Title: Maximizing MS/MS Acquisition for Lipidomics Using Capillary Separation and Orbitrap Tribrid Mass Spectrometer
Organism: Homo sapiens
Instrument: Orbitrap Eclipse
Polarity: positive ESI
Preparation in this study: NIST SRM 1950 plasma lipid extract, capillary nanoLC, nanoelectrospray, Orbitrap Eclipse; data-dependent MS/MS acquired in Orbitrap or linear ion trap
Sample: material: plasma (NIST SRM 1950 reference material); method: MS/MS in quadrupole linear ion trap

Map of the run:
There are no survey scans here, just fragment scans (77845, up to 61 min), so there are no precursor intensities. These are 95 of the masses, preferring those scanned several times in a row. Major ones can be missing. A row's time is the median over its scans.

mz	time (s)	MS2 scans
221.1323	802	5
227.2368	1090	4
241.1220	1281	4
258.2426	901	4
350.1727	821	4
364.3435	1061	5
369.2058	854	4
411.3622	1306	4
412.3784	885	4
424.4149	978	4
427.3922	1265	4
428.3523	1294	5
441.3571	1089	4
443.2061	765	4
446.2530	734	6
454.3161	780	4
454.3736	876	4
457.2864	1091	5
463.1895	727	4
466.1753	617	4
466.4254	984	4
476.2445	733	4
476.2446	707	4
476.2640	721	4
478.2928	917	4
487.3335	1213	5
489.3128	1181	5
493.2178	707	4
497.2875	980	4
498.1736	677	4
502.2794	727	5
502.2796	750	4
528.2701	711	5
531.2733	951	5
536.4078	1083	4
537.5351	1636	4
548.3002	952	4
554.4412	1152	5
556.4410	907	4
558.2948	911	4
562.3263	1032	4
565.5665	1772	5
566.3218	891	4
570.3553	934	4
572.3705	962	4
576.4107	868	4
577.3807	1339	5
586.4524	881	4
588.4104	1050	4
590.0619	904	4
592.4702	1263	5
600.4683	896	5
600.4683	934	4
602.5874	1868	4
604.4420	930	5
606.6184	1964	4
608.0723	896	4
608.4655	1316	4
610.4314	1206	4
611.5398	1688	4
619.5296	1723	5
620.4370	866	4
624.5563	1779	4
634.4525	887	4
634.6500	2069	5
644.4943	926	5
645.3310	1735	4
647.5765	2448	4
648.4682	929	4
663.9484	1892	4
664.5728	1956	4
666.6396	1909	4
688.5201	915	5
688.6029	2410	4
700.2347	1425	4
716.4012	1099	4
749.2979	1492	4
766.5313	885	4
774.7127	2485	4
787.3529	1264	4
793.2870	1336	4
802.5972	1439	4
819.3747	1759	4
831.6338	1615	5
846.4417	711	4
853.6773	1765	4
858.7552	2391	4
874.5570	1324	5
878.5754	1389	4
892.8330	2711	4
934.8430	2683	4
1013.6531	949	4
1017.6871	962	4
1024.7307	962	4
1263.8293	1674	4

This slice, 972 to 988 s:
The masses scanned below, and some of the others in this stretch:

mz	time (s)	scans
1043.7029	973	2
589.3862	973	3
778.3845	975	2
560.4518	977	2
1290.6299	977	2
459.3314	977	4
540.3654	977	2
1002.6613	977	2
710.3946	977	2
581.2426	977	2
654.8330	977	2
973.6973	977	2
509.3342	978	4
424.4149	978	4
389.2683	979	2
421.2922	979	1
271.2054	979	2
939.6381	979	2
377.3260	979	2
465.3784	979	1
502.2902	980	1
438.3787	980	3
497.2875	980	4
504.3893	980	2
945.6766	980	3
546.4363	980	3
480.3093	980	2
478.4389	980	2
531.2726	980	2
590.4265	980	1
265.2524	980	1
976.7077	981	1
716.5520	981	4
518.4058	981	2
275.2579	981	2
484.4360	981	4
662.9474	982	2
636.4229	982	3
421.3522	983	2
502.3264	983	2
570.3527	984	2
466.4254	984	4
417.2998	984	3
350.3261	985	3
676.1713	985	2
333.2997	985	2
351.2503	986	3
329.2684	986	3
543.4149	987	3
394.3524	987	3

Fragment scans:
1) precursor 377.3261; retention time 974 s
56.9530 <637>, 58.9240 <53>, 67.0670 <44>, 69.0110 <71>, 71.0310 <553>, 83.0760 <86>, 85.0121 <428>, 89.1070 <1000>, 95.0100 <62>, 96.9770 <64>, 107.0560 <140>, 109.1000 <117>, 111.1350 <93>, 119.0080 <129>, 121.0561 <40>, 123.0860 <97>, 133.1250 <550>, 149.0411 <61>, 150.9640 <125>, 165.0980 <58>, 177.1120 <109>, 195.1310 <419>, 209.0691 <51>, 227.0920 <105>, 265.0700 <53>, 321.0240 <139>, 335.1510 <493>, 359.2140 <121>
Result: The ion is C21H45O5+. A better scan would help confirm this. Much of the strong signal is not assigned to this ion.

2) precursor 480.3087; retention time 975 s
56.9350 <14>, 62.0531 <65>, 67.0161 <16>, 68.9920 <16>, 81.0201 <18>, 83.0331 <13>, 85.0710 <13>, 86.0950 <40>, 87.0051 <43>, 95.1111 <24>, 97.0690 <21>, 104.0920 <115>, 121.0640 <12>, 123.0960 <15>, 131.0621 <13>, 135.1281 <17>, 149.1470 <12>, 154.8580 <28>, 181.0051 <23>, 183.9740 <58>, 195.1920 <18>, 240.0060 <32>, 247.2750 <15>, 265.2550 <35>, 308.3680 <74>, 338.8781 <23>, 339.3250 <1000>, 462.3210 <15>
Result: Ion formula probably C23H47NO7P+. Estimated probability 0.74.
Peak formulas, by exact mass:
  339.3250 C22H43O2+

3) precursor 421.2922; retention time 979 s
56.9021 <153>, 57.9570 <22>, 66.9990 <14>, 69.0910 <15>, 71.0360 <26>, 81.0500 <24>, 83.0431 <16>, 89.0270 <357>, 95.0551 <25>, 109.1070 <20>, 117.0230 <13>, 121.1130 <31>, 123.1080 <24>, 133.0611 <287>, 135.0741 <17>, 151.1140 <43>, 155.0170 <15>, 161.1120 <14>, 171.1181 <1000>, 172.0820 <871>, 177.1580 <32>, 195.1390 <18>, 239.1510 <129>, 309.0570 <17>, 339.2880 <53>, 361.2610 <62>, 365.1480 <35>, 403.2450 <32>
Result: The ion is C23H42NaO5+. This ion alone may not settle the call.

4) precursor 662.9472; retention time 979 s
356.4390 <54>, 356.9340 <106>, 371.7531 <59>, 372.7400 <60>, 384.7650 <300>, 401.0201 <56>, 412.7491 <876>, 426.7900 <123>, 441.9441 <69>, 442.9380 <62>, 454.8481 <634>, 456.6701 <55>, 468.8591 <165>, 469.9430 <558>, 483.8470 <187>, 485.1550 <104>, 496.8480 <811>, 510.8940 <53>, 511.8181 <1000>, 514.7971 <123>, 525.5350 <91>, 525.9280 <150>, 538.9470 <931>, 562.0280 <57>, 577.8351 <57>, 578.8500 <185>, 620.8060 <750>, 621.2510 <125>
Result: Likely inorganic or metal-containing ion. Estimated probability 0.65.

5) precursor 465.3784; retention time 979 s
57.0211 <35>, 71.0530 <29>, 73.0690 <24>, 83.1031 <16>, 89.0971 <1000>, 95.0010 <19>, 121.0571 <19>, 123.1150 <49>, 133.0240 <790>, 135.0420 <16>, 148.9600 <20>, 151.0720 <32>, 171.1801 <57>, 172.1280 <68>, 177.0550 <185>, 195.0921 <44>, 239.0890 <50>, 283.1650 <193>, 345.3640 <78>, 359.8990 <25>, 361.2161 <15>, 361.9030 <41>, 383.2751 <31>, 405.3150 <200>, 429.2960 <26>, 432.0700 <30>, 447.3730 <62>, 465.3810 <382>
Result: Ion formula probably C25H53O7+. This ion alone may not settle the call.

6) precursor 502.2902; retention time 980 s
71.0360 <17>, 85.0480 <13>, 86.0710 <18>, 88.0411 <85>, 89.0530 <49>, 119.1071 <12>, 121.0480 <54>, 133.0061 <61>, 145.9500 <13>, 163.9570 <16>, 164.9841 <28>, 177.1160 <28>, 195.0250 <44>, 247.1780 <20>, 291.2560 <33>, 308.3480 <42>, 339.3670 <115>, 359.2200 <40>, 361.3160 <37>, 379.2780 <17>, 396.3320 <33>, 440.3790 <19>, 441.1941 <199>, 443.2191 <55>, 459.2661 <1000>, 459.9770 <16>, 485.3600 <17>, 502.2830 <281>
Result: The ion is C23H46NNaO7P+. A better scan would help confirm this. Much of the strong signal is not assigned to this ion.

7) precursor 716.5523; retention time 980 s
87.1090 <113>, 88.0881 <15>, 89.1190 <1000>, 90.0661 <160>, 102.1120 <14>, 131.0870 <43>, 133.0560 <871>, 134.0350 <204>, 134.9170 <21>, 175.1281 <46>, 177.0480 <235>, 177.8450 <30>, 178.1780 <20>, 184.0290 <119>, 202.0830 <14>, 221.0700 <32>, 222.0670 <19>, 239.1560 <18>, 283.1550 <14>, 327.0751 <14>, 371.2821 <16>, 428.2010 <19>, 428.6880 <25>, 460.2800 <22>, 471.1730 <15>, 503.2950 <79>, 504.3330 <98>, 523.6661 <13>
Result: Ion formula probably C36H78NO12+. A better scan would help confirm this. Much of the strong signal is not assigned to this ion.

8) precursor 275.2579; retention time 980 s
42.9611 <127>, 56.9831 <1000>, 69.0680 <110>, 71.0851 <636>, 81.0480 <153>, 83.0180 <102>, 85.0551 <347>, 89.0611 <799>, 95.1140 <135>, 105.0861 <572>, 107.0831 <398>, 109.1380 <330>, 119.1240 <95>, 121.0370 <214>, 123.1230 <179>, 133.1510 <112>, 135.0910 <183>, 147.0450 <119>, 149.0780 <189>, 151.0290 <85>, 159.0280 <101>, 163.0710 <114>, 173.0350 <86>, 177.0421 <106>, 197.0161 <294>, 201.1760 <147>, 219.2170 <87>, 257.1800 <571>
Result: The ion is C16H35O3+. A better scan would help confirm this. Much of the strong signal is not assigned to this ion.

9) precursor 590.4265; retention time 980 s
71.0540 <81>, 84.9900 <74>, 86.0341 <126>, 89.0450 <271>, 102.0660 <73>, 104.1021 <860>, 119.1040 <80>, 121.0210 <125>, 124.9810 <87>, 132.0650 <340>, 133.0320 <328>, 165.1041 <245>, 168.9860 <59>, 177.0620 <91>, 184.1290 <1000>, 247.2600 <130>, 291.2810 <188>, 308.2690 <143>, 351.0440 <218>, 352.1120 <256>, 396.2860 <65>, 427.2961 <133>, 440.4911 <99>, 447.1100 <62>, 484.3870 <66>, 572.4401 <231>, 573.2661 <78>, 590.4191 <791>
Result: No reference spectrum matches. Formula: undetermined.

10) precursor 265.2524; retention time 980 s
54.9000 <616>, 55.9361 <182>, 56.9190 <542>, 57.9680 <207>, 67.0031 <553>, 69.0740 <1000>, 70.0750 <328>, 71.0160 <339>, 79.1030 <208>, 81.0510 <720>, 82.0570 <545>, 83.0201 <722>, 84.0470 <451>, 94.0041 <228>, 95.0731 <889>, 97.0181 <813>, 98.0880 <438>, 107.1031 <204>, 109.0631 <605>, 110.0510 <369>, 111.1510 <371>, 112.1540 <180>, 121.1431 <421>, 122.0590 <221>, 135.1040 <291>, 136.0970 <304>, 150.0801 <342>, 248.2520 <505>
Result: Ion formula probably C18H33O+. Possibly formed in the source. Much of the strong signal is not assigned to this ion.

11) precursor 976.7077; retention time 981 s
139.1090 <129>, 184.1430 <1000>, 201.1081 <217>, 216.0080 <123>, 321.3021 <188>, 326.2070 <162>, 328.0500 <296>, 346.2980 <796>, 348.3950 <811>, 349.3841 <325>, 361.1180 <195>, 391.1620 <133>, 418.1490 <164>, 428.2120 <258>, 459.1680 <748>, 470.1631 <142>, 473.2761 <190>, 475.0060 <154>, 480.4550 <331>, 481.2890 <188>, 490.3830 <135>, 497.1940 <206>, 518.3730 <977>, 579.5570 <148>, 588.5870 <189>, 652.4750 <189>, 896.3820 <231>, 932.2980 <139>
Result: Ion formula probably C48H104N3O12P2+. This ion alone may not settle the call. Estimated probability 0.51.
Peak formulas, by exact mass:
  184.1430 C9H18N3O+
  490.3830 C25H52N3O6+

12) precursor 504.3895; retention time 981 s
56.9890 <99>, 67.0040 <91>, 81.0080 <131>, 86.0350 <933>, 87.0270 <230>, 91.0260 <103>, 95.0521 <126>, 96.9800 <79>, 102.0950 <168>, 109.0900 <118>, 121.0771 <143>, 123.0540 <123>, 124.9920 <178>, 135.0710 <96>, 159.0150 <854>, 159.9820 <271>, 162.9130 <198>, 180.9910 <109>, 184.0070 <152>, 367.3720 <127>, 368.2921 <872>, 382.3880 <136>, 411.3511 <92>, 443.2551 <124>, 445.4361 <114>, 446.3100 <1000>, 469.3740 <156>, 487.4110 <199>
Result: Ion formula probably C27H54NO7+. Estimated probability 0.54.
Peak formulas, by exact mass:
  159.0150 C5H5NO5+•
  446.3100 C23H44NO7+

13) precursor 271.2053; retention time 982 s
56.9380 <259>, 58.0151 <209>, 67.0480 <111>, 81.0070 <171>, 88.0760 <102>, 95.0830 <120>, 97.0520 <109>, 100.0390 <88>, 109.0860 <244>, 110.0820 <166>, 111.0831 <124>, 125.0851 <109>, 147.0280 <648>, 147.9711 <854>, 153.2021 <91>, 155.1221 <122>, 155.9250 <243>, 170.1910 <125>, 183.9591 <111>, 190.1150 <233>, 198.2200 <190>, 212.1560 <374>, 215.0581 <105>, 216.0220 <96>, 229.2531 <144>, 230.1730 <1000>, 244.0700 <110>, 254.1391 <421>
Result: The ion is C19H27O+. A better scan would help confirm this. Much of the strong signal is not assigned to this ion.

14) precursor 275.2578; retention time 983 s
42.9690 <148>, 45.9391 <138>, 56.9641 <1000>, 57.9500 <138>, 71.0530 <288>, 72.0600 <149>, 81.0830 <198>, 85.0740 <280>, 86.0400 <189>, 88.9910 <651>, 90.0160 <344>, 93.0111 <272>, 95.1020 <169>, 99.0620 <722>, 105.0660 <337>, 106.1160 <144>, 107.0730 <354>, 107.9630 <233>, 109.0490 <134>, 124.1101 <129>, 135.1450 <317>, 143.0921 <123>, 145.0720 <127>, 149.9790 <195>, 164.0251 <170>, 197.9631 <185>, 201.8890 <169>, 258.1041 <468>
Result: The ion is C16H35O3+. A better scan would help confirm this. Much of the strong signal is not assigned to this ion.

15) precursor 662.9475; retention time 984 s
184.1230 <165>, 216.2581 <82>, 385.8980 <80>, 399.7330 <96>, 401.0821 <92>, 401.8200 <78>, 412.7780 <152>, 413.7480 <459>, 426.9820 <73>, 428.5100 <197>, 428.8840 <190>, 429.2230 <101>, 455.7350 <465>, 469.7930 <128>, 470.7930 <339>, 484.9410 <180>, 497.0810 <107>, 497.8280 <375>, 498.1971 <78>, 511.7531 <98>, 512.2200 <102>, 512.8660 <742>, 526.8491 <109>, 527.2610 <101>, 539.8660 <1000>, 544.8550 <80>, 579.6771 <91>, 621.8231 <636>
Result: Likely inorganic or metal-containing ion. Estimated probability 0.65.

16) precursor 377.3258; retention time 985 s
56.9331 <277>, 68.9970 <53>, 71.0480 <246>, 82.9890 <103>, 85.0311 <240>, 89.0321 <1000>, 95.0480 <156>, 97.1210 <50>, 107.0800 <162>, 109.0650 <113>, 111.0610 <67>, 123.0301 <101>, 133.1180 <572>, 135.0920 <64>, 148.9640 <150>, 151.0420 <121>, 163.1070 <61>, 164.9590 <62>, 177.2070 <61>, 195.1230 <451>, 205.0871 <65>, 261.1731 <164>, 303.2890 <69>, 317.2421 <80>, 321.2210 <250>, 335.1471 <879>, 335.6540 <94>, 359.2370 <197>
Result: The ion is C21H45O5+. A better scan would help confirm this.

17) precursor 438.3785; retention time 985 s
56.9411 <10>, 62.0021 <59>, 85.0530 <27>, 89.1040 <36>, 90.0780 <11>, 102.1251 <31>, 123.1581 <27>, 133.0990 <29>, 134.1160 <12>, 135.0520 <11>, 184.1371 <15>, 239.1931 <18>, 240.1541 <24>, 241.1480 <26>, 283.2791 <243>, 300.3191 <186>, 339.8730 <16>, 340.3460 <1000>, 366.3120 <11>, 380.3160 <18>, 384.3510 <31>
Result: The ion is C23H52NO6+. A better scan would help confirm this. Much of the strong signal is not assigned to this ion.

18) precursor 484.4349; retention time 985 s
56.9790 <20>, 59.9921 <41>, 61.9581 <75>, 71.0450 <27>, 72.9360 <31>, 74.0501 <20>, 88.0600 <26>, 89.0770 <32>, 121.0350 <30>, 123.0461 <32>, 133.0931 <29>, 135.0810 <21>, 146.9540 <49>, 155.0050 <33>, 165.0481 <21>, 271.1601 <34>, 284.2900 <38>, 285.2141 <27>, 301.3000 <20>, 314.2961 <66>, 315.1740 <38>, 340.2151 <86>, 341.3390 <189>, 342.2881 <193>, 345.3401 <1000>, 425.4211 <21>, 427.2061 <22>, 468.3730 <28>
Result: Ion formula probably C29H58NO4+. A better scan would help confirm this. Much of the strong signal is not assigned to this ion.

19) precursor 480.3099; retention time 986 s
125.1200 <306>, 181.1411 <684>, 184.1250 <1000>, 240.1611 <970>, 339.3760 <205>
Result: Ion formula probably C23H47NO7P+. A better scan would help confirm this.

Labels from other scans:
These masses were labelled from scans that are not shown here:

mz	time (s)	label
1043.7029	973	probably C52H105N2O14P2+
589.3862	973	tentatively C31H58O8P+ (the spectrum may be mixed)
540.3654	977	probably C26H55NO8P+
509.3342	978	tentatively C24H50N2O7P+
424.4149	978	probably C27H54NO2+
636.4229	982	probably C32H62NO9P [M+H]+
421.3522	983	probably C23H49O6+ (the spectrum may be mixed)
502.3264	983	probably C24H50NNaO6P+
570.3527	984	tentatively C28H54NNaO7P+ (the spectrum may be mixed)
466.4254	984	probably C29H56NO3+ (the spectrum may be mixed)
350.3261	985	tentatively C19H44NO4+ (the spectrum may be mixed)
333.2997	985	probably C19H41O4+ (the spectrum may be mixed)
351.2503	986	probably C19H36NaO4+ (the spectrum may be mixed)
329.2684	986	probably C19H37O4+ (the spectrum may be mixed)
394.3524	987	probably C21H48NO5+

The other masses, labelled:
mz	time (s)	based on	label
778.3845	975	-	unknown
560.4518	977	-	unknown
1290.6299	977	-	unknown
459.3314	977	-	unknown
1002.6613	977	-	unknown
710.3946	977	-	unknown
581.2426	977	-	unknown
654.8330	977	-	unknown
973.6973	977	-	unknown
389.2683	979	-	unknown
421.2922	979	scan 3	probably C23H42NaO5+
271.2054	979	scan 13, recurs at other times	probably C19H27O+ (the spectrum may be mixed) (perhaps background, or a peak's tail)
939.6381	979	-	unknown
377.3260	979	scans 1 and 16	probably C21H45O5+ (the spectrum may be mixed)
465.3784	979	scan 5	tentatively C25H53O7+
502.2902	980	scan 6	probably C23H46NNaO7P+ (the spectrum may be mixed)
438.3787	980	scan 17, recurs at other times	probably C23H52NO6+ (the spectrum may be mixed) (perhaps background, or a peak's tail)
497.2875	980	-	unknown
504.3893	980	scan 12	tentatively C27H54NO7+
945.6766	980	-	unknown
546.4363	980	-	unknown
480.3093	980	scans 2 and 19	tentatively C23H47NO7P+
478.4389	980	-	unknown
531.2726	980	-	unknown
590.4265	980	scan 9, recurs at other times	unknown (perhaps background, or a peak's tail)
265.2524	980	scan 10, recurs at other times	tentatively C18H33O+ (the spectrum may be mixed) (perhaps background, or a peak's tail)
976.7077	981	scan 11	tentatively C48H104N3O12P2+
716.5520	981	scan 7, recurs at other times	tentatively C36H78NO12+ (the spectrum may be mixed) (perhaps background, or a peak's tail)
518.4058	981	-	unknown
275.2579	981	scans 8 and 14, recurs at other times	probably C16H35O3+ (the spectrum may be mixed) (perhaps background, or a peak's tail)
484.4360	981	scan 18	tentatively C29H58NO4+ (the spectrum may be mixed)
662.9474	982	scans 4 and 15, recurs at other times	probably an inorganic or metal-containing ion (perhaps background, or a peak's tail)
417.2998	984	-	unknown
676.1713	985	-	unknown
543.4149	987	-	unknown